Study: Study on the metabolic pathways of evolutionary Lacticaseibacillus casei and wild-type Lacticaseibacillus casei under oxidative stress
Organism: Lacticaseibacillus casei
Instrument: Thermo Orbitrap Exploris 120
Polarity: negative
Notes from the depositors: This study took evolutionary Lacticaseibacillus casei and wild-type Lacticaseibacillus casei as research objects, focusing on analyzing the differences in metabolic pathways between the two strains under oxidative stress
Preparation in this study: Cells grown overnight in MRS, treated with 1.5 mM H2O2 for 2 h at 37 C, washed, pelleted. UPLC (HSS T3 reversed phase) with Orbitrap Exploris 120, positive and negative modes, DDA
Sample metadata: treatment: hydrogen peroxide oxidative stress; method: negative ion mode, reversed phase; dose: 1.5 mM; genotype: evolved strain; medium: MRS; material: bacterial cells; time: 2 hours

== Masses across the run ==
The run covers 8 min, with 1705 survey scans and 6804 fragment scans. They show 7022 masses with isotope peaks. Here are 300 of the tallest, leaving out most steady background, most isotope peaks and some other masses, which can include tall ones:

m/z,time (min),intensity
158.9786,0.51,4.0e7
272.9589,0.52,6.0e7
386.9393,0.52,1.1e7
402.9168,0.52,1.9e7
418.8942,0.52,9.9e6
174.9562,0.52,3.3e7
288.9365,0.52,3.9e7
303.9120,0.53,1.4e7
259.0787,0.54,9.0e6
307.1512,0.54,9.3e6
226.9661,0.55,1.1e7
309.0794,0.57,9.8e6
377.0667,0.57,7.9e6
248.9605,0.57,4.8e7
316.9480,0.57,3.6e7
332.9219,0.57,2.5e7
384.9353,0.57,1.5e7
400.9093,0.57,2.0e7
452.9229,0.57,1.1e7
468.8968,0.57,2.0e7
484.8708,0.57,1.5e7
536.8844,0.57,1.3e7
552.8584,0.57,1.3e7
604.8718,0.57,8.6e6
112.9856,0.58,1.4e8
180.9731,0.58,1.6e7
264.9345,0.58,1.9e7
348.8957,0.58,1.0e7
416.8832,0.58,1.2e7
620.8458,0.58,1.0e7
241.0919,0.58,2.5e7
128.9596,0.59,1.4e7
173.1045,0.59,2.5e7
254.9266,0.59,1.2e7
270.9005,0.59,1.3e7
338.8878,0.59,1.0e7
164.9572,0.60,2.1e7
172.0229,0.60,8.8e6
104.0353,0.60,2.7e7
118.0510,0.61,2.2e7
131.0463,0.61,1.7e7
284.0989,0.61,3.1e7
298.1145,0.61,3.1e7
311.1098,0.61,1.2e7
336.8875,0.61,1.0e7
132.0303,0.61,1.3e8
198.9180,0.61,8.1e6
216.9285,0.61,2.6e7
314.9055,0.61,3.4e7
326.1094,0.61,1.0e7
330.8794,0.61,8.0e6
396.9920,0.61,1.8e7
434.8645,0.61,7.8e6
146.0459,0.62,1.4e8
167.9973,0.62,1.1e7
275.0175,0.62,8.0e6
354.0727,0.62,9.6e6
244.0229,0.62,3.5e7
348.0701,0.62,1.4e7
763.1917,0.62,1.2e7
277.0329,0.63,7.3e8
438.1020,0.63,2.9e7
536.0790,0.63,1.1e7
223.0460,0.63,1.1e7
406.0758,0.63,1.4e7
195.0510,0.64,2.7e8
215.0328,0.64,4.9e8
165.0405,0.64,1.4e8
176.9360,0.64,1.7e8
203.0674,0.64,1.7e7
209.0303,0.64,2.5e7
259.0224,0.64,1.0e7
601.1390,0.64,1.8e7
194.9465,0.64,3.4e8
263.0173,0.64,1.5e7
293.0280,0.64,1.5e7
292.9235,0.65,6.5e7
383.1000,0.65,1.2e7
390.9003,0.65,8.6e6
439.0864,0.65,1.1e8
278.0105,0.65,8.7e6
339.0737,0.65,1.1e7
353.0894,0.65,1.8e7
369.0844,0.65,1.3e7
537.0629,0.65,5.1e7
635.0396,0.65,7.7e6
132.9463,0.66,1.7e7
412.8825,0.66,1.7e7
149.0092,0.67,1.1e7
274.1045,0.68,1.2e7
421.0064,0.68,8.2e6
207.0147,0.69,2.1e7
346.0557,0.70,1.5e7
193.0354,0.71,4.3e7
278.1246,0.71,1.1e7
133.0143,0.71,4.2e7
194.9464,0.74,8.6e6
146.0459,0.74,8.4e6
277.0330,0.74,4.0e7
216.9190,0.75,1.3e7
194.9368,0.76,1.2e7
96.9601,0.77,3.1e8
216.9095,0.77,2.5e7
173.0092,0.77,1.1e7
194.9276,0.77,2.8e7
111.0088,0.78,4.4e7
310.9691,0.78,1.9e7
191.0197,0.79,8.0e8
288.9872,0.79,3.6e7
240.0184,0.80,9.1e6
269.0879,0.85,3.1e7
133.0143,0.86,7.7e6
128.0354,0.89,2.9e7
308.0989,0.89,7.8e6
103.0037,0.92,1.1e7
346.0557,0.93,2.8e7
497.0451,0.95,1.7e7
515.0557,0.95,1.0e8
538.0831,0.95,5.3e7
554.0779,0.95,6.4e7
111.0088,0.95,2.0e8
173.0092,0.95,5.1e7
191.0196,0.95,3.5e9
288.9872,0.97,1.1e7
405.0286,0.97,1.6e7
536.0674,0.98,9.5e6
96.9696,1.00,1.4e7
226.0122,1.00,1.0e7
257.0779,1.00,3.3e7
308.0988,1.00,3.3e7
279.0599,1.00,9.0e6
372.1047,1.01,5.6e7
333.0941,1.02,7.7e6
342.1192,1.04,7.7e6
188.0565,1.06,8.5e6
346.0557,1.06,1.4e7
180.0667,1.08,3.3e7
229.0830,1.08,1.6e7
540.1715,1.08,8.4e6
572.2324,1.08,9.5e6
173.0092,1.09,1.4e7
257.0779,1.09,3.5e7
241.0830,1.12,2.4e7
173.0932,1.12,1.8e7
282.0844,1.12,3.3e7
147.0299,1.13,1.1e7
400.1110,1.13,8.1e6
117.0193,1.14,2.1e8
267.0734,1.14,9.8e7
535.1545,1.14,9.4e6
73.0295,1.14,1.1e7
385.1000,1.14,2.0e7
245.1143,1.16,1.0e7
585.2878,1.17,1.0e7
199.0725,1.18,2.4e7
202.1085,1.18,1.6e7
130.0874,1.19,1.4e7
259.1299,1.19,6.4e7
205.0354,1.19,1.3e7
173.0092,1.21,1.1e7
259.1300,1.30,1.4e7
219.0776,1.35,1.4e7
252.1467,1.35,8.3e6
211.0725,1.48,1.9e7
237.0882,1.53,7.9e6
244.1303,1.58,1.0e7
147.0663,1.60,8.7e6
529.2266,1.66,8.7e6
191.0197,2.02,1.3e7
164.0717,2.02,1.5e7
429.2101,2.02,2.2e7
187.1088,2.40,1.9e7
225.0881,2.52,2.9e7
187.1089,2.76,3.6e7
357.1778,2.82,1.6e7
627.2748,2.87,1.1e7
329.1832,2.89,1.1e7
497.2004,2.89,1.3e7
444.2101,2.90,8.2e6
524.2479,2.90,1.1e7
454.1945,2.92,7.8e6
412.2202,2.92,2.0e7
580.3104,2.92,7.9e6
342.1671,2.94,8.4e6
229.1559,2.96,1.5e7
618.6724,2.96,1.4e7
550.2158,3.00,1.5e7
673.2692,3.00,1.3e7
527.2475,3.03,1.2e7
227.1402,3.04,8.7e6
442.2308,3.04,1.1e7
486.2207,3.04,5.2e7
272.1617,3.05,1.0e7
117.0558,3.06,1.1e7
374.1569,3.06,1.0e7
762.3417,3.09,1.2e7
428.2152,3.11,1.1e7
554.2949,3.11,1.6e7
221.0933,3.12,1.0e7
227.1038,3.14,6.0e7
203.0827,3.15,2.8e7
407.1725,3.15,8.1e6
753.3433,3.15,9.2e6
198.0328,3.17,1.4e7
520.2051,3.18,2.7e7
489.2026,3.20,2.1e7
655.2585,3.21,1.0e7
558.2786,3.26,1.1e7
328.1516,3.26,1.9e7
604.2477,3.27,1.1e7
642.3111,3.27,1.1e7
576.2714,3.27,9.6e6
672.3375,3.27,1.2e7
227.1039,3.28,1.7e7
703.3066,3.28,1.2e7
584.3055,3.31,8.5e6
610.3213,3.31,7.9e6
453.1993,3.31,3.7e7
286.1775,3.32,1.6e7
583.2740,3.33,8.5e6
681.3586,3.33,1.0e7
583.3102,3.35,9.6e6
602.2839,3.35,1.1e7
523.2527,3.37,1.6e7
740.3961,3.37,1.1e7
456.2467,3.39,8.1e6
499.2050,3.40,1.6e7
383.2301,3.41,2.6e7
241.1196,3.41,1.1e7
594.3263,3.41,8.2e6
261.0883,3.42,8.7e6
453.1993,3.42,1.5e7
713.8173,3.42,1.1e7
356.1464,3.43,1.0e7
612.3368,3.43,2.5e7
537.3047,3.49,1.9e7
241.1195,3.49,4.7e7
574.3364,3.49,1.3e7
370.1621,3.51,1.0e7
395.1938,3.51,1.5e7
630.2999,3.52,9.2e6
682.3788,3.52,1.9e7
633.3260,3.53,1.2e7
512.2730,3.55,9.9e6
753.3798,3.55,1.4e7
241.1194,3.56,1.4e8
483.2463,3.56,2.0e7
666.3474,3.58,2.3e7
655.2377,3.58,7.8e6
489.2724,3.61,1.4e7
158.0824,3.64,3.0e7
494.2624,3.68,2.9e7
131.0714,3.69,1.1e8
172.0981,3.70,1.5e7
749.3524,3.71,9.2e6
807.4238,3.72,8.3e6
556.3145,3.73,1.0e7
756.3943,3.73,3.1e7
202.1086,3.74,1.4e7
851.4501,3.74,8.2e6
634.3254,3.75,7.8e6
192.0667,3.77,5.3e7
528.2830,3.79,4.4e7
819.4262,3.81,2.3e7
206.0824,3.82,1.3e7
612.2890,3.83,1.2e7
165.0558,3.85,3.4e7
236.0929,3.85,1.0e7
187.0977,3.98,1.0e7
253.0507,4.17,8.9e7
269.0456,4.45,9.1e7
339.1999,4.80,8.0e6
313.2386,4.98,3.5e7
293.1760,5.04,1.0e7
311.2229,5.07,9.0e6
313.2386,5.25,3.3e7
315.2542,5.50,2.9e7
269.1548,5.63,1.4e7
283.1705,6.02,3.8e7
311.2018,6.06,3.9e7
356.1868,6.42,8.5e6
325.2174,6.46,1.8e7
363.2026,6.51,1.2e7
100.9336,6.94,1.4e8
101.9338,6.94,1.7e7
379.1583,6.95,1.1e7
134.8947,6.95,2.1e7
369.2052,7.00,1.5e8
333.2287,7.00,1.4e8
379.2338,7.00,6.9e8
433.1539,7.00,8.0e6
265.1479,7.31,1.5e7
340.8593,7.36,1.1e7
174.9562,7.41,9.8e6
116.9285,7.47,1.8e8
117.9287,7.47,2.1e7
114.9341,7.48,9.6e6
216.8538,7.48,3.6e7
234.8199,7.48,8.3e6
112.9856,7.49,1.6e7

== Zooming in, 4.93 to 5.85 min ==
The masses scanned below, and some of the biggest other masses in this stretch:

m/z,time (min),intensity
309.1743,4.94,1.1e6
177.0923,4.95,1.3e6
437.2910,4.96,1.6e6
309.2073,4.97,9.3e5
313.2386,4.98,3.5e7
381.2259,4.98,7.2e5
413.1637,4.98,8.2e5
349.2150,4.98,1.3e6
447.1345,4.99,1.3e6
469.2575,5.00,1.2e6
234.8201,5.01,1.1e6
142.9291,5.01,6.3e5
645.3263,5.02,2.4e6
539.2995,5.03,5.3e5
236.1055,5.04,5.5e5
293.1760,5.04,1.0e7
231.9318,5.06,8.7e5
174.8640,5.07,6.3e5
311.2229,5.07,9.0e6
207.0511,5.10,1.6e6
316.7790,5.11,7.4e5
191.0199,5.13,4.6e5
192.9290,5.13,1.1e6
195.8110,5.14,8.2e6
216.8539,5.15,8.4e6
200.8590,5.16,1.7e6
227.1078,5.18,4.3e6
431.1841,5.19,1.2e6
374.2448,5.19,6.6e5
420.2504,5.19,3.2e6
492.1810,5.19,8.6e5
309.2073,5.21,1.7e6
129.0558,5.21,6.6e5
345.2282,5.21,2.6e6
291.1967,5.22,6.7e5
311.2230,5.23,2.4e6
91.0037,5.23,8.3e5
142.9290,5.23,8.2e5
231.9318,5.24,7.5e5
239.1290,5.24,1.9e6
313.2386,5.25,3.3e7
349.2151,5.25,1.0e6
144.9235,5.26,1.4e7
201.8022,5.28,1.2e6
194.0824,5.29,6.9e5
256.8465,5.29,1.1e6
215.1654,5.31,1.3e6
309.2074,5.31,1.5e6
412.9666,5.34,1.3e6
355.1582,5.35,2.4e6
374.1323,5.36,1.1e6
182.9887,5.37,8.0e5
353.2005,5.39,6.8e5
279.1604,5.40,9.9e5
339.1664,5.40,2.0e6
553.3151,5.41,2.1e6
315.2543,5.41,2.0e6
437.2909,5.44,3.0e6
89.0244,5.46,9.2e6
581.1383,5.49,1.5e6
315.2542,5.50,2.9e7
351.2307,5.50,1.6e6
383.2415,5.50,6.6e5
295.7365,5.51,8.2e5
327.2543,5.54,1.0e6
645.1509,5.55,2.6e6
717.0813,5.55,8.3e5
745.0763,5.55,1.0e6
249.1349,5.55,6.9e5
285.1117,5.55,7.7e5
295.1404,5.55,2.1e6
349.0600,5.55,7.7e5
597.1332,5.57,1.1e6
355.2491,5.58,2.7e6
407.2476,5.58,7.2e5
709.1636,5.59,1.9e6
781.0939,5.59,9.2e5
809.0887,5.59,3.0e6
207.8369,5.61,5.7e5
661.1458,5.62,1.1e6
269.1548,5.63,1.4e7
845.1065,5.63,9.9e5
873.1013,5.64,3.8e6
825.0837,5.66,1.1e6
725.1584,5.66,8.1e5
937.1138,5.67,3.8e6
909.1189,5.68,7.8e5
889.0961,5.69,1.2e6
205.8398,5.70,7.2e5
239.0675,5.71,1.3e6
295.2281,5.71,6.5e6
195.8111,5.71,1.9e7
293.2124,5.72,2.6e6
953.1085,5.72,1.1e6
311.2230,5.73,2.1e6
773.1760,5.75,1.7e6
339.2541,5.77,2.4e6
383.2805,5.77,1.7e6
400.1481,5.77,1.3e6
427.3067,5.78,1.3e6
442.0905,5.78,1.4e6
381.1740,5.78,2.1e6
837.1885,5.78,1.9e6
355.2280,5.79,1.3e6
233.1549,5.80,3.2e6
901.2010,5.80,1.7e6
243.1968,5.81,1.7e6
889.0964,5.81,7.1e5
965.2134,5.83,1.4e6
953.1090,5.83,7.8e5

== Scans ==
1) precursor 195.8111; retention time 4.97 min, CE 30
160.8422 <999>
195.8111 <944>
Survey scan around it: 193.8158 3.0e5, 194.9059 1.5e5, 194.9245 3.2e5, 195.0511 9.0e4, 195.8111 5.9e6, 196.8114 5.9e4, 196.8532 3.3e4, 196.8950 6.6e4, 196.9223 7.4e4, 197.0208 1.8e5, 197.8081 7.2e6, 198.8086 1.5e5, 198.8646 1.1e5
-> Likely inorganic or metal-containing ion.

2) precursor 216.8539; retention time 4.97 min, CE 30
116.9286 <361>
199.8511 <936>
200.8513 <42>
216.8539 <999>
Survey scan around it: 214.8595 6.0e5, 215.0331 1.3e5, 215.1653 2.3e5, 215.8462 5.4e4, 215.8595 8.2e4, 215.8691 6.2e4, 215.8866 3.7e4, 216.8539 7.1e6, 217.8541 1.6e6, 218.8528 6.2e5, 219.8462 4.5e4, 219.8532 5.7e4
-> Likely inorganic or metal-containing ion.

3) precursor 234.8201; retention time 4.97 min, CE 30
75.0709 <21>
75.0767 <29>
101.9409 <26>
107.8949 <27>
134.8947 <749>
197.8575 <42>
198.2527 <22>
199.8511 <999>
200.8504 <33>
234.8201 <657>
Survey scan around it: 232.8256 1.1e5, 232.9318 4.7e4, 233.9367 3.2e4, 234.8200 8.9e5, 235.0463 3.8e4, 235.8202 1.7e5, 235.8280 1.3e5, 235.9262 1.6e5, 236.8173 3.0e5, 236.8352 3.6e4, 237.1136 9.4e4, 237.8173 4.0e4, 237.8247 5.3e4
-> Likely inorganic or metal-containing ion.

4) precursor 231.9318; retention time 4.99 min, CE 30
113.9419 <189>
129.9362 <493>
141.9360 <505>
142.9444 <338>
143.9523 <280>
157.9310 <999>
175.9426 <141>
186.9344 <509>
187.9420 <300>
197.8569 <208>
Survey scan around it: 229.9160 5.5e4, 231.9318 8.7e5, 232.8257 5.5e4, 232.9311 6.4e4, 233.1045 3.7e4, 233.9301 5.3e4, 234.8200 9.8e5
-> Likely inorganic or metal-containing ion.

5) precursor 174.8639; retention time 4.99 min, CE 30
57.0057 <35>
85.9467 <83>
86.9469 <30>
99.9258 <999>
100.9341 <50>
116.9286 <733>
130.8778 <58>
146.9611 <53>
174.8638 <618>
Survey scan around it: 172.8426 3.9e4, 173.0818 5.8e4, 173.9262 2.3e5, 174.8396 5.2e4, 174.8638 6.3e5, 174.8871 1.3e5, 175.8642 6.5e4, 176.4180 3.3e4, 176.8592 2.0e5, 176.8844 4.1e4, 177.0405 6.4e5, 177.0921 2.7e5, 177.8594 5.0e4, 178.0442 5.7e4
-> Likely inorganic or metal-containing ion.

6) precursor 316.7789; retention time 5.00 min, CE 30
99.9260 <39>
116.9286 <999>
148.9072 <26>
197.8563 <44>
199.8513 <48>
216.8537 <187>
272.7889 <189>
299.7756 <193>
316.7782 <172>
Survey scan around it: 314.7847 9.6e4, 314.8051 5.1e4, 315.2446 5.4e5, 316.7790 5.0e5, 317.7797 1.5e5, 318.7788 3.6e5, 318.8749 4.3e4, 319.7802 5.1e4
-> Likely inorganic or metal-containing ion.

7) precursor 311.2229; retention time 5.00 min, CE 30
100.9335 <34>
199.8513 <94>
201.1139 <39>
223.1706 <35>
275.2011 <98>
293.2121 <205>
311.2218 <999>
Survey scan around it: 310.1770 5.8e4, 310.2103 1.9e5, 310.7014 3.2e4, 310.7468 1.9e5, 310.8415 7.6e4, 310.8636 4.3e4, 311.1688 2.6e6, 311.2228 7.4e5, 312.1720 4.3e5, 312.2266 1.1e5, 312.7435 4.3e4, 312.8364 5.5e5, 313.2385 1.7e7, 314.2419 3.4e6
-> Likely formula C18H32O4 ([M-H]-, ion C18H31O4-). Class: Fatty Acyls. This scan alone may not settle the call. The spectrum may be mixed.
Assigned peaks: 201.1139 C10H17O4-; 223.1706 C14H23O2- (loss of C4H8O2); 275.2011 C18H27O2- (loss of 2 H2O); 293.2121 C18H29O3- (loss of H2O); 311.2218 C18H31O4- precursor

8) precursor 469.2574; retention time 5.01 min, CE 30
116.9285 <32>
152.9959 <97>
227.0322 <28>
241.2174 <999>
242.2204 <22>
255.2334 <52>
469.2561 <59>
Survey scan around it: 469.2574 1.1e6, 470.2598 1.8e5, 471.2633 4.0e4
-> lysophosphatidylglycerol; LPG 15:0; C21H43O9P; [M-H]-. Branching and the place of the chain on the backbone are not determined.
Assigned peaks: 152.9959 C3H6O5P-; 241.2174 C15H29O2-; 469.2561 C21H42O9P- precursor

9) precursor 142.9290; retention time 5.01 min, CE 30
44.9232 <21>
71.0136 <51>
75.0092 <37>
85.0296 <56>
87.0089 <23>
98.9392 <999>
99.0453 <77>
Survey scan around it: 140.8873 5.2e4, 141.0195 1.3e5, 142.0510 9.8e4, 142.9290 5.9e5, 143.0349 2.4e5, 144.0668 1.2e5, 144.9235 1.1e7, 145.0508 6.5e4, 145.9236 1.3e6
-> Likely inorganic or metal-containing ion.

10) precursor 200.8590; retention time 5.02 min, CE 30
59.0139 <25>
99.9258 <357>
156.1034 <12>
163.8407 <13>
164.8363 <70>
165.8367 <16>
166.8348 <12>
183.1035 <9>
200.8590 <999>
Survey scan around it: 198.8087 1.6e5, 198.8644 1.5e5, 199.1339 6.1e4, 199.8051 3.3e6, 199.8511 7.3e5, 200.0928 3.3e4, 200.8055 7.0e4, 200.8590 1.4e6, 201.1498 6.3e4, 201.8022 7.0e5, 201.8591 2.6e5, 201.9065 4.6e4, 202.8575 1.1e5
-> Likely inorganic or metal-containing ion.

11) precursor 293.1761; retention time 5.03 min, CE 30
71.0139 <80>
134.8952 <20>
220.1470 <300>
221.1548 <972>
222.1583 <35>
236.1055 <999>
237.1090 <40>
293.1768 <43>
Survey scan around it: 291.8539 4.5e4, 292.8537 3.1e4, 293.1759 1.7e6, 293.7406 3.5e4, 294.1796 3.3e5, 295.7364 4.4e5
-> Formula only (level 4): C15H22O2, [M+CH3COO]-.
Assigned peaks: 71.0139 C3H3O2-; 220.1470 C14H20O2-•; 221.1548 C14H21O2- (loss of C3H4O2); 236.1055 C13H16O4-•; 293.1768 C17H25O4- precursor

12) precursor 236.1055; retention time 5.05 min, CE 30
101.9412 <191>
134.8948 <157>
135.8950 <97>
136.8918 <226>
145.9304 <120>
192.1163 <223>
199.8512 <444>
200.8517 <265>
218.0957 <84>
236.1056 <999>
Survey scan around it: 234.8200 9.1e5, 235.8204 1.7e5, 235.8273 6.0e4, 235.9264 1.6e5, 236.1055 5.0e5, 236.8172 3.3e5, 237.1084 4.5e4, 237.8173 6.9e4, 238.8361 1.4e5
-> Appears at about the same time as scan 11, whose fragments include this mass, so it may be a piece broken off in the ion source. Going by this scan only: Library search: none. Formula: undetermined. Precursor loses CO2 to 192.1163. The spectrum may be mixed.

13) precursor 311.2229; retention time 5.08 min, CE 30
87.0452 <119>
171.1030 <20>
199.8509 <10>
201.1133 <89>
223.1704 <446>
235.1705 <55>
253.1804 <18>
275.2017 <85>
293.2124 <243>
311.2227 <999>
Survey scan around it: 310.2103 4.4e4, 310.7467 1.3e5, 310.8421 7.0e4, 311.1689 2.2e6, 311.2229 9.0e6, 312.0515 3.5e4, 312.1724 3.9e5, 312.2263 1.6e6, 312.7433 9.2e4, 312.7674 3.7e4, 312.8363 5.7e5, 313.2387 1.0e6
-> The ion is C18H31O4-. Class: Fatty Acyls.
Assigned peaks: 87.0452 C4H7O2-; 171.1030 C9H15O3-; 201.1133 C10H17O4-; 223.1704 C14H23O2- (loss of C4H8O2); 235.1705 C15H23O2- (loss of C3H8O2); 253.1804 C15H25O3- (loss of C3H6O); 275.2017 C18H27O2- (loss of 2 H2O); 293.2124 C18H29O3- (loss of H2O); 311.2227 C18H31O4- precursor

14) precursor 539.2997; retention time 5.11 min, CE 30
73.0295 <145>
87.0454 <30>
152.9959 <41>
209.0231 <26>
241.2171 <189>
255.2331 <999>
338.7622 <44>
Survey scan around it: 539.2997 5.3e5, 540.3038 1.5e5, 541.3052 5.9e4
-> The ion is C25H48O10P-. Class: Glycerophospholipids.
Assigned peaks: 73.0295 C3H5O2-; 152.9959 C3H6O5P-; 241.2171 C15H29O2-; 255.2331 C16H31O2-

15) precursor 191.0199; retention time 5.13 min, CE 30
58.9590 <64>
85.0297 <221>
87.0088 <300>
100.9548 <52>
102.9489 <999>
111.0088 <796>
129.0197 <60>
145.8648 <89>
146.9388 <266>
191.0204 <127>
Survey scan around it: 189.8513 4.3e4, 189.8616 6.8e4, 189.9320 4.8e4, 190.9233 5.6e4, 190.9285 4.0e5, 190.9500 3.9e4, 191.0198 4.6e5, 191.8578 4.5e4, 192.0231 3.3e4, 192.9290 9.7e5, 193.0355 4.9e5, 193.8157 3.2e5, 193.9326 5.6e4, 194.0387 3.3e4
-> Tentatively Citric acid, O=C(O)CC(O)(CC(=O)O)C(=O)O (C6H8O7, [M-H]-). Class: Carboxylic acids and derivatives. The spectrum may be mixed.
Candidates for C6H8O7 [M-H]-, with the chance of each: Citric acid, O=C(O)CC(O)(CC(=O)O)C(=O)O (0.55); none of these (0.45)
Assigned peaks: 85.0297 C4H5O2-; 87.0088 C3H3O3-; 111.0088 C5H3O3- (loss of CH4O4); 129.0197 C5H5O4- (loss of CH2O3); 191.0204 C6H7O7- precursor

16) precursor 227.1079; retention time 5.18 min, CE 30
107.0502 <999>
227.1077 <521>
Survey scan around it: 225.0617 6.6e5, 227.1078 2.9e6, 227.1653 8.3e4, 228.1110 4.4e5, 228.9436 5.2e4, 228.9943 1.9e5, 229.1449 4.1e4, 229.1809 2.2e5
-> Likely formula C15H16O2 ([M-H]-, ion C15H15O2-). Class: Benzene and substituted derivatives.
Candidates for C15H16O2 [M-H]-, with the chance of each: 2-[(2-hydroxy-5-methylphenyl)methyl]-4-methylphenol, Cc1ccc(O)c(Cc2cc(C)ccc2O)c1 (0.15); 4-[(4-hydroxy-3-methylphenyl)methyl]-2-methylphenol, Cc1cc(Cc2ccc(O)c(C)c2)ccc1O (0.04); none of these (0.81)
Assigned peaks: 107.0502 C7H7O-; 227.1077 C15H15O2- precursor

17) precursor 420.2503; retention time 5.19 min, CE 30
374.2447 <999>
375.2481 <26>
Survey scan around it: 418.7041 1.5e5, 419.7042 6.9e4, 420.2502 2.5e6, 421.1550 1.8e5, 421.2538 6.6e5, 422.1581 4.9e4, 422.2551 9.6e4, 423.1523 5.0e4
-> The ion is C22H34N3O5-. Class: Benzene and substituted derivatives.
Assigned peaks: 374.2447 C21H32N3O3- (loss of CH2O2)

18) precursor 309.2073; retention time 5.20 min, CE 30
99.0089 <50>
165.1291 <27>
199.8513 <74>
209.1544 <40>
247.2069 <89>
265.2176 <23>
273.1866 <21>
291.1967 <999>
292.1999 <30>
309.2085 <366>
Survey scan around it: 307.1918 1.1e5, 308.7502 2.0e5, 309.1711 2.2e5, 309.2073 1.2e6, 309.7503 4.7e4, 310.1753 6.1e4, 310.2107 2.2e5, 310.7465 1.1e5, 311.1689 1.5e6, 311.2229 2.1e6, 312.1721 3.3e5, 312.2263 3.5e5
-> Tentatively the lipid FA 18:3;O2 (C18H30O4, [M-H]-).
Assigned peaks: 99.0089 C4H3O3-; 209.1544 C13H21O2-; 247.2069 C17H27O- (loss of CH2O3); 291.1967 C18H27O3- (loss of H2O); 309.2085 C18H29O4- precursor

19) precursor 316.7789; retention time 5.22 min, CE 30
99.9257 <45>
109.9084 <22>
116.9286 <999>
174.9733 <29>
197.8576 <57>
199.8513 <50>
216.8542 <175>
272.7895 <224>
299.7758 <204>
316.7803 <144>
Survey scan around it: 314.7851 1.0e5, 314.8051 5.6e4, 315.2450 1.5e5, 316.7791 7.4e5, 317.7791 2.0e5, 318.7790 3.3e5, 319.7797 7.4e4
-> Likely inorganic or metal-containing ion.

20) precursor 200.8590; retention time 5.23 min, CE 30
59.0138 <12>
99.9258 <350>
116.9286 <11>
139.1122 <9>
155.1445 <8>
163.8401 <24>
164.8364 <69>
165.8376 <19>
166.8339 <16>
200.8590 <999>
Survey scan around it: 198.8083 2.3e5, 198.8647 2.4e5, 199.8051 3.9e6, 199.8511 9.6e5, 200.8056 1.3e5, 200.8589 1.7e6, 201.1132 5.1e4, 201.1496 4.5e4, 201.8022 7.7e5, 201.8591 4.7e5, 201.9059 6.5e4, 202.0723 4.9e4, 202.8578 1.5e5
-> Likely inorganic or metal-containing ion.

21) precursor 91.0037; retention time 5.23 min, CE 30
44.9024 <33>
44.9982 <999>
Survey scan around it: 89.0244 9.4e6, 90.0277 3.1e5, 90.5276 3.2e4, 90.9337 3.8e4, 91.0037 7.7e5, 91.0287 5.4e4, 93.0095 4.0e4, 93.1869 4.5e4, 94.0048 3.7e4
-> The ion is C2H3O4-. This scan alone may not settle the call.
Assigned peaks: 44.9982 CHO2- (loss of CH2O2)

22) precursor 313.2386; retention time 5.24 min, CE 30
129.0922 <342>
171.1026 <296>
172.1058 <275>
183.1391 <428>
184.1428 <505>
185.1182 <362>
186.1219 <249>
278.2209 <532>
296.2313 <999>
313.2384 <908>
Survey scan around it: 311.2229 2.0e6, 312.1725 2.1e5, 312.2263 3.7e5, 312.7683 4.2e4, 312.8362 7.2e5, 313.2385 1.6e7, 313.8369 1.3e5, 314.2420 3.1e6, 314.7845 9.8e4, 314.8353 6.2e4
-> The ion is C18H33O4-. Some main peaks are unassigned, so the spectrum may be mixed.

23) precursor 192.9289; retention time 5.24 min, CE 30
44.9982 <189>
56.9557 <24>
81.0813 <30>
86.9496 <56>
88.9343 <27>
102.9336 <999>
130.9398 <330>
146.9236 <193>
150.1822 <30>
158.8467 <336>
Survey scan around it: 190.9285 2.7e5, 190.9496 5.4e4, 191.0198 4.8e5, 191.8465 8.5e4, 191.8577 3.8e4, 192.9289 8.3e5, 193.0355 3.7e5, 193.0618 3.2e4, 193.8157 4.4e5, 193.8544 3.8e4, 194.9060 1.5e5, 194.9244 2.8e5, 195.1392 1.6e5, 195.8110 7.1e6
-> Likely inorganic or metal-containing ion.

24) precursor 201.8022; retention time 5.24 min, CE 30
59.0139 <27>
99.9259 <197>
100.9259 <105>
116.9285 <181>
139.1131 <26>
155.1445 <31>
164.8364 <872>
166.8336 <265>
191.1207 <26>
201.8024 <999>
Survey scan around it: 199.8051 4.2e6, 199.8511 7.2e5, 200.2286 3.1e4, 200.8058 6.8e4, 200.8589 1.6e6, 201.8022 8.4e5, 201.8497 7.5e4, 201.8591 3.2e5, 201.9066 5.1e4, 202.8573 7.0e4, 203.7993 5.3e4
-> Likely inorganic or metal-containing ion.

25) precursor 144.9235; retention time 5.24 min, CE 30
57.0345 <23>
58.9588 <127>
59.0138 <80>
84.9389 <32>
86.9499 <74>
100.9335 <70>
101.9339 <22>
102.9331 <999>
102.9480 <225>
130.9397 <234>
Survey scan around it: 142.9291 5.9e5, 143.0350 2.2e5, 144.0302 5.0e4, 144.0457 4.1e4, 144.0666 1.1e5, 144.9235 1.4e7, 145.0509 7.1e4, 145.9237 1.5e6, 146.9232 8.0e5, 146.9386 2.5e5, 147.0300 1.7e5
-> Likely inorganic or metal-containing ion.

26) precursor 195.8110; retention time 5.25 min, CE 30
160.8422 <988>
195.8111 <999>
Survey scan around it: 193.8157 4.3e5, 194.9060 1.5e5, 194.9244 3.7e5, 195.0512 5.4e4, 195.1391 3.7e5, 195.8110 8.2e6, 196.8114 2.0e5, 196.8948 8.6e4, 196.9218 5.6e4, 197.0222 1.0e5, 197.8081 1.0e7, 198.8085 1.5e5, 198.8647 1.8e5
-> Likely inorganic or metal-containing ion.

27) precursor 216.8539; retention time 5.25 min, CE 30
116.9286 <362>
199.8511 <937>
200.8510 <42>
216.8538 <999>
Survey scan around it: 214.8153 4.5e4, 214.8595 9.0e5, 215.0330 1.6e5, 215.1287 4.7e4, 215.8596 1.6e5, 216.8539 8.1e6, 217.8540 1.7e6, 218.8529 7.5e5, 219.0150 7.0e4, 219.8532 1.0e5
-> Likely inorganic or metal-containing ion.

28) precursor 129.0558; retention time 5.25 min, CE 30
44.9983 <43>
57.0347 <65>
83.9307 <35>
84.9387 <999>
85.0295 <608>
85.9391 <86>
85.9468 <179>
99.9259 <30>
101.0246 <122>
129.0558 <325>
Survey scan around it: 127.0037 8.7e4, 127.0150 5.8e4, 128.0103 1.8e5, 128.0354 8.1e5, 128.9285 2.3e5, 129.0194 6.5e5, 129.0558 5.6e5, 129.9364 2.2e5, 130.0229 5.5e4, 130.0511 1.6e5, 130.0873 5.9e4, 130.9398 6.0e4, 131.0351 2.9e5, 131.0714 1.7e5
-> The ion is C6H9O3-. The spectrum may be mixed.

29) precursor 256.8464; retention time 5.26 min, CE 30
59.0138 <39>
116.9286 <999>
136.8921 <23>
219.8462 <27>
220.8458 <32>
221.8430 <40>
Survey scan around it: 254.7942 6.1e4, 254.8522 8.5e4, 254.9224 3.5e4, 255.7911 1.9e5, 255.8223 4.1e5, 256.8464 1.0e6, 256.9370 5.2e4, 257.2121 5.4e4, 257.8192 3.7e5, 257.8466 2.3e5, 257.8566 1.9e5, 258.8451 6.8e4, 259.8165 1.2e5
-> Likely inorganic or metal-containing ion.

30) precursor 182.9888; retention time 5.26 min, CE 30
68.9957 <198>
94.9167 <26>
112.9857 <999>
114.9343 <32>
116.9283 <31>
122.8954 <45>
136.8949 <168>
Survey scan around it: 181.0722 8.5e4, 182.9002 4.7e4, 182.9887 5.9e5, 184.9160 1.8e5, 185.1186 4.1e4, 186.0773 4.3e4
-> Likely inorganic or metal-containing ion.

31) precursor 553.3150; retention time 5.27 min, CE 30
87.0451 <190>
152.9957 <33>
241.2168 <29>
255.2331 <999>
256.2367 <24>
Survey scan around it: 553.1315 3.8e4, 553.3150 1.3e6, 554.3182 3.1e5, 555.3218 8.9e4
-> Best ion formula, uncertain: C26H50O10P-.
Assigned peaks: 87.0451 C4H7O2-; 255.2331 C16H31O2-

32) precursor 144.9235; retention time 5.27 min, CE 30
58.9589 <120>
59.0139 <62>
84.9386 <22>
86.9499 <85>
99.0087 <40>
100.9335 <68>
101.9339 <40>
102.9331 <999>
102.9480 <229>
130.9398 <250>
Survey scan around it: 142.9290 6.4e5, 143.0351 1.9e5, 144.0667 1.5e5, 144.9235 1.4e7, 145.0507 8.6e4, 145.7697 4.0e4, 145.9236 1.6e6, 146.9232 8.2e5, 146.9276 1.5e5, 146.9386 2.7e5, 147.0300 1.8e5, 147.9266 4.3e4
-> Likely inorganic or metal-containing ion.

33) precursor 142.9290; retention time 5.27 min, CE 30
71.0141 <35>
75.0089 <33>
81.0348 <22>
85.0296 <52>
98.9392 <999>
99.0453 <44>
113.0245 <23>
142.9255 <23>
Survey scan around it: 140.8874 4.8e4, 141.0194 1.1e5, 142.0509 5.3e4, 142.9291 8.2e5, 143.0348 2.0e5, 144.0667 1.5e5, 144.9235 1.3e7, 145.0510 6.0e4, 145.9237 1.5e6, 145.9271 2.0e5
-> Likely inorganic or metal-containing ion.

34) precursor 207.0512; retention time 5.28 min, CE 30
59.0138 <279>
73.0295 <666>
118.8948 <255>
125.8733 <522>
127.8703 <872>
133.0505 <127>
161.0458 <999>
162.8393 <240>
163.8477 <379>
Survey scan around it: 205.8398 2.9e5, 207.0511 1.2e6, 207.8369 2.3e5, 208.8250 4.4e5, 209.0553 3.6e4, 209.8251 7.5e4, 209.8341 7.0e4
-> The ion is C7H11O7-.

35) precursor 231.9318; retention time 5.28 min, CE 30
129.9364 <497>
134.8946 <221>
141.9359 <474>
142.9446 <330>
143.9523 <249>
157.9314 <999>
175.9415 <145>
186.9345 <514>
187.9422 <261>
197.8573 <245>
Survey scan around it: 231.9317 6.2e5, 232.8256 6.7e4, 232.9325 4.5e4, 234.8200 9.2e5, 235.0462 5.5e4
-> Likely inorganic or metal-containing ion.

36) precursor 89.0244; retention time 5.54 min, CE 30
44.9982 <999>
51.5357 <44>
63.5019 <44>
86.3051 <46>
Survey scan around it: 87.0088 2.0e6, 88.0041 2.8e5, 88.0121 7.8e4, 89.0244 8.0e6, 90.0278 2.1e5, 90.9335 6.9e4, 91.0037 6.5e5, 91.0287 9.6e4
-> The ion is C3H5O3-. This scan alone may not settle the call.
Assigned peaks: 44.9982 CHO2- (loss of C2H4O)

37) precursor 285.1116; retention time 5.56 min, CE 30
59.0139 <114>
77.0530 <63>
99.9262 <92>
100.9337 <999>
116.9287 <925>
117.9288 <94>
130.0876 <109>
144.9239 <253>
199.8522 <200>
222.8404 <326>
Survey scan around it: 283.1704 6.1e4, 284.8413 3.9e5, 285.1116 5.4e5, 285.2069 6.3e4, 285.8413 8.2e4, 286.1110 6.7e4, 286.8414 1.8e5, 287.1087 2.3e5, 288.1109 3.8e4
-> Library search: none. Formula: undetermined. By mass alone: 130.0876 C6H12NO2-, 59.0139 C2H3O2-.

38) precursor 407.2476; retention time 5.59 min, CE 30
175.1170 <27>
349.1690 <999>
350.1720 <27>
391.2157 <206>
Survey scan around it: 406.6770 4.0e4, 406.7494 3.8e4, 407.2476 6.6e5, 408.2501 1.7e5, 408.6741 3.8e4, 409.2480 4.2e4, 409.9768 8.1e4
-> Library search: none. Formula candidates: C20H39O6S-, score 0.28.

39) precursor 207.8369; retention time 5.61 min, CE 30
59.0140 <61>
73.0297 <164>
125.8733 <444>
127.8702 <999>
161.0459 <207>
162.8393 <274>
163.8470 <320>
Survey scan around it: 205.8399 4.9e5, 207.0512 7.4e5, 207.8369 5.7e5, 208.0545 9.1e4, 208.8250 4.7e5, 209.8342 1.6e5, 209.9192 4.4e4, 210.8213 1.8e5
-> Likely inorganic or metal-containing ion. This scan alone may not settle the call. The spectrum may be mixed.

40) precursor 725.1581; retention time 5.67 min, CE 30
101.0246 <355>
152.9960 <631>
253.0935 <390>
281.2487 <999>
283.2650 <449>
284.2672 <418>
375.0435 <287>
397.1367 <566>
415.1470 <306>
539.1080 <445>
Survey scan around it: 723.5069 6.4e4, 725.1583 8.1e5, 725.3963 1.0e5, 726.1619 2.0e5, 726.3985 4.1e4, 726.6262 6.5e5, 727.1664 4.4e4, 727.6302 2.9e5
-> C23H35ClFN4O19- fits the precursor's mass; [M+Cl]- of C23H35FN4O19. Structure not assigned.
Assigned peaks: 101.0246 C4H5O3-; 281.2487 C18H33O2-

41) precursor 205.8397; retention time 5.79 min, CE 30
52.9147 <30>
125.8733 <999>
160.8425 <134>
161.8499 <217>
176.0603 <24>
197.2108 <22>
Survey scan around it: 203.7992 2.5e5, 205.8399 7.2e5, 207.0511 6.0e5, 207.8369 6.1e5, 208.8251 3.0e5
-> Likely inorganic or metal-containing ion.

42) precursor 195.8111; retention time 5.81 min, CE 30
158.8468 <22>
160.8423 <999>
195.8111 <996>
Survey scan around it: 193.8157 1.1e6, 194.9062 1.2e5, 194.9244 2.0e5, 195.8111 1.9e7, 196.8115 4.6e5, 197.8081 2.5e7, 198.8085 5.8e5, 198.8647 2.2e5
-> Likely inorganic or metal-containing ion.

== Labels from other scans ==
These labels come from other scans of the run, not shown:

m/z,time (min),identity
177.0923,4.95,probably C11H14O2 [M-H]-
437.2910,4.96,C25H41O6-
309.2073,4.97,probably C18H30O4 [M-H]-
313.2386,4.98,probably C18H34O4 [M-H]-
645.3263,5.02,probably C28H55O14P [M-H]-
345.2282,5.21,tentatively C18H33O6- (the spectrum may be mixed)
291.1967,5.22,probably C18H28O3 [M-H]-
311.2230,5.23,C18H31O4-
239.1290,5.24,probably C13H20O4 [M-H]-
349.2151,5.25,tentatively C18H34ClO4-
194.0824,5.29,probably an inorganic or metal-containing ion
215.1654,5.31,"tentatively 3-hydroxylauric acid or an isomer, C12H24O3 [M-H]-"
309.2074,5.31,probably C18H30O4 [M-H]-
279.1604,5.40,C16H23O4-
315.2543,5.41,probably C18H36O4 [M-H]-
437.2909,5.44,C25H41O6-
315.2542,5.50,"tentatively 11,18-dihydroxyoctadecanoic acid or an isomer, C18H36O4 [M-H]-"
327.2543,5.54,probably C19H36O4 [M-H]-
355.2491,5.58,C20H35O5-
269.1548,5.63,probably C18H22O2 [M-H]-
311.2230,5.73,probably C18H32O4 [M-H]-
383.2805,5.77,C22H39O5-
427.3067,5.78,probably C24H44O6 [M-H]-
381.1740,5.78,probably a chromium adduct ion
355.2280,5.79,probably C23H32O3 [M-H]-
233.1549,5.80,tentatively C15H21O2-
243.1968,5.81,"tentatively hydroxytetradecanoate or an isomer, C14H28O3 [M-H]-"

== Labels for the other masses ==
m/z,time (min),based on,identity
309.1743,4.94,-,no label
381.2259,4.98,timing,probably [M-H+HCOONa]- of the molecule that gives 313.2386 (C18H34O4)
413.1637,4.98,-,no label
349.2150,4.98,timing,probably [M+Cl]- of the molecule that gives 313.2386 (C18H34O4)
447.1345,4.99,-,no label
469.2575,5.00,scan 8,"LPG 15:0, C21H43O9P [M-H]-"
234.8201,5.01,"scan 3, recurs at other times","probably an inorganic or metal-containing ion (perhaps background, or a peak's tail)"
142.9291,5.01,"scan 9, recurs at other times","probably an inorganic or metal-containing ion (perhaps background, or a peak's tail)"
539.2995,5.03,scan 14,C25H48O10P-
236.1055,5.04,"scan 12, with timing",probably an in-source fragment of the molecule that gives 293.1760 (C15H22O2)
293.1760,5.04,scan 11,probably C15H22O2 [M+CH3COO]-
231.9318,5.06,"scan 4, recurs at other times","probably an inorganic or metal-containing ion (perhaps background, or a peak's tail)"
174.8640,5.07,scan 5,probably an inorganic or metal-containing ion
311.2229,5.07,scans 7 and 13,probably C18H32O4 [M-H]- (the spectrum may be mixed)
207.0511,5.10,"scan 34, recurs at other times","probably C7H11O7- (perhaps background, or a peak's tail)"
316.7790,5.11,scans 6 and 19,probably an inorganic or metal-containing ion
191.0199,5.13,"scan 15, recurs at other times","tentatively Citric acid, C6H8O7 [M-H]- (the spectrum may be mixed) (perhaps background, or a peak's tail)"
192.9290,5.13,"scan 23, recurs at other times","probably an inorganic or metal-containing ion (perhaps background, or a peak's tail)"
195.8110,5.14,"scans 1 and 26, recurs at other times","probably an inorganic or metal-containing ion (perhaps background, or a peak's tail)"
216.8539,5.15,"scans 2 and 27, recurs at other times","probably an inorganic or metal-containing ion (perhaps background, or a peak's tail)"
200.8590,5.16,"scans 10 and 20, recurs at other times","probably an inorganic or metal-containing ion (perhaps background, or a peak's tail)"
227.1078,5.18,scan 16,probably C15H16O2 [M-H]-
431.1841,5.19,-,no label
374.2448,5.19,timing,probably an in-source fragment of the molecule that gives 420.2504 (C22H34N3O5-)
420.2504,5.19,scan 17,C22H34N3O5-
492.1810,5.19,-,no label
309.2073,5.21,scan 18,"tentatively FA 18:3;O2, C18H30O4 [M-H]-"
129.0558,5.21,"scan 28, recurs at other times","probably C6H9O3- (the spectrum may be mixed) (perhaps background, or a peak's tail)"
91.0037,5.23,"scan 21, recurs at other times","probably C2H3O4- (perhaps background, or a peak's tail)"
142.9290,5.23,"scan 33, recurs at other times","probably an inorganic or metal-containing ion (perhaps background, or a peak's tail)"
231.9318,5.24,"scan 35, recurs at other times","probably an inorganic or metal-containing ion (perhaps background, or a peak's tail)"
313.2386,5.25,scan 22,probably C18H33O4- (the spectrum may be mixed)
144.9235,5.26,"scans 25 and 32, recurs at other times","probably an inorganic or metal-containing ion (perhaps background, or a peak's tail)"
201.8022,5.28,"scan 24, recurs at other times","probably an inorganic or metal-containing ion (perhaps background, or a peak's tail)"
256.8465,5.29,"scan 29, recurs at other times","probably an inorganic or metal-containing ion (perhaps background, or a peak's tail)"
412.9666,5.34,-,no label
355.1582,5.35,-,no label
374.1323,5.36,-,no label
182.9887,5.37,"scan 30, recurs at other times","probably an inorganic or metal-containing ion (perhaps background, or a peak's tail)"
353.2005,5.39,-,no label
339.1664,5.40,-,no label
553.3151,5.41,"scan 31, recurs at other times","tentatively C26H50O10P- (perhaps background, or a peak's tail)"
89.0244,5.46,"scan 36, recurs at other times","probably C3H5O3- (perhaps background, or a peak's tail)"
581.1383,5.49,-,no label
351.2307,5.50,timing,"probably [M+Cl]- of the molecule that gives 315.2542 (tentatively 11,18-dihydroxyoctadecanoic acid or an isomer)"
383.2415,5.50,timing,"probably [M-H+HCOONa]- of the molecule that gives 315.2542 (tentatively 11,18-dihydroxyoctadecanoic acid or an isomer)"
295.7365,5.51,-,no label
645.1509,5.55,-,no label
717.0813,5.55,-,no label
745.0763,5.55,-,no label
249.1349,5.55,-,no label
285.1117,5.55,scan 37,no label
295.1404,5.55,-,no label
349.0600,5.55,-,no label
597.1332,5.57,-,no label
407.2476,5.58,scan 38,no label
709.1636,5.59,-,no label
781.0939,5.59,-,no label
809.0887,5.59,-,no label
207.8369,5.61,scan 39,probably an inorganic or metal-containing ion
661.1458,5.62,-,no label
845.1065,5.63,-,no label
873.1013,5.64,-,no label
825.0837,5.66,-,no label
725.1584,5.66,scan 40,probably C23H35FN4O19 [M+Cl]-
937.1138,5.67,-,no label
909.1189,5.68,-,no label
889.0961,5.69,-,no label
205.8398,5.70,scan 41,probably an inorganic or metal-containing ion
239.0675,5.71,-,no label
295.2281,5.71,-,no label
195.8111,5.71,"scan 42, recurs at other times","probably an inorganic or metal-containing ion (perhaps background, or a peak's tail)"
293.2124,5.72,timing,probably [M-H-H2O]- of the molecule that gives 311.2230 (C18H32O4)
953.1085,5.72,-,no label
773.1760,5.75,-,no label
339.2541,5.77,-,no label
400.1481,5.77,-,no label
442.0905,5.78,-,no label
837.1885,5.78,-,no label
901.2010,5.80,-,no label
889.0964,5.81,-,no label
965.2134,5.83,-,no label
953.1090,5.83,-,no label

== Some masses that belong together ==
- At 4.98 min, 3 masses probably come from one molecule, C18H34O4: 313.2386 [M-H]-, 349.2150 [M+Cl]- and 381.2259 [M-H+HCOONa]-.
- At 5.04 min, 2 masses probably come from one molecule, C15H22O2: 293.1760 [M+CH3COO]- and 236.1055 fragment.
- At 5.50 min, 3 masses probably come from one molecule, tentatively 11,18-dihydroxyoctadecanoic acid or an isomer (C18H36O4): 315.2542 [M-H]-, 351.2307 [M+Cl]- and 383.2415 [M-H+HCOONa]-.
- At 5.73 min, 2 masses probably come from one molecule, C18H32O4: 311.2230 [M-H]- and 293.2124 [M-H-H2O]-.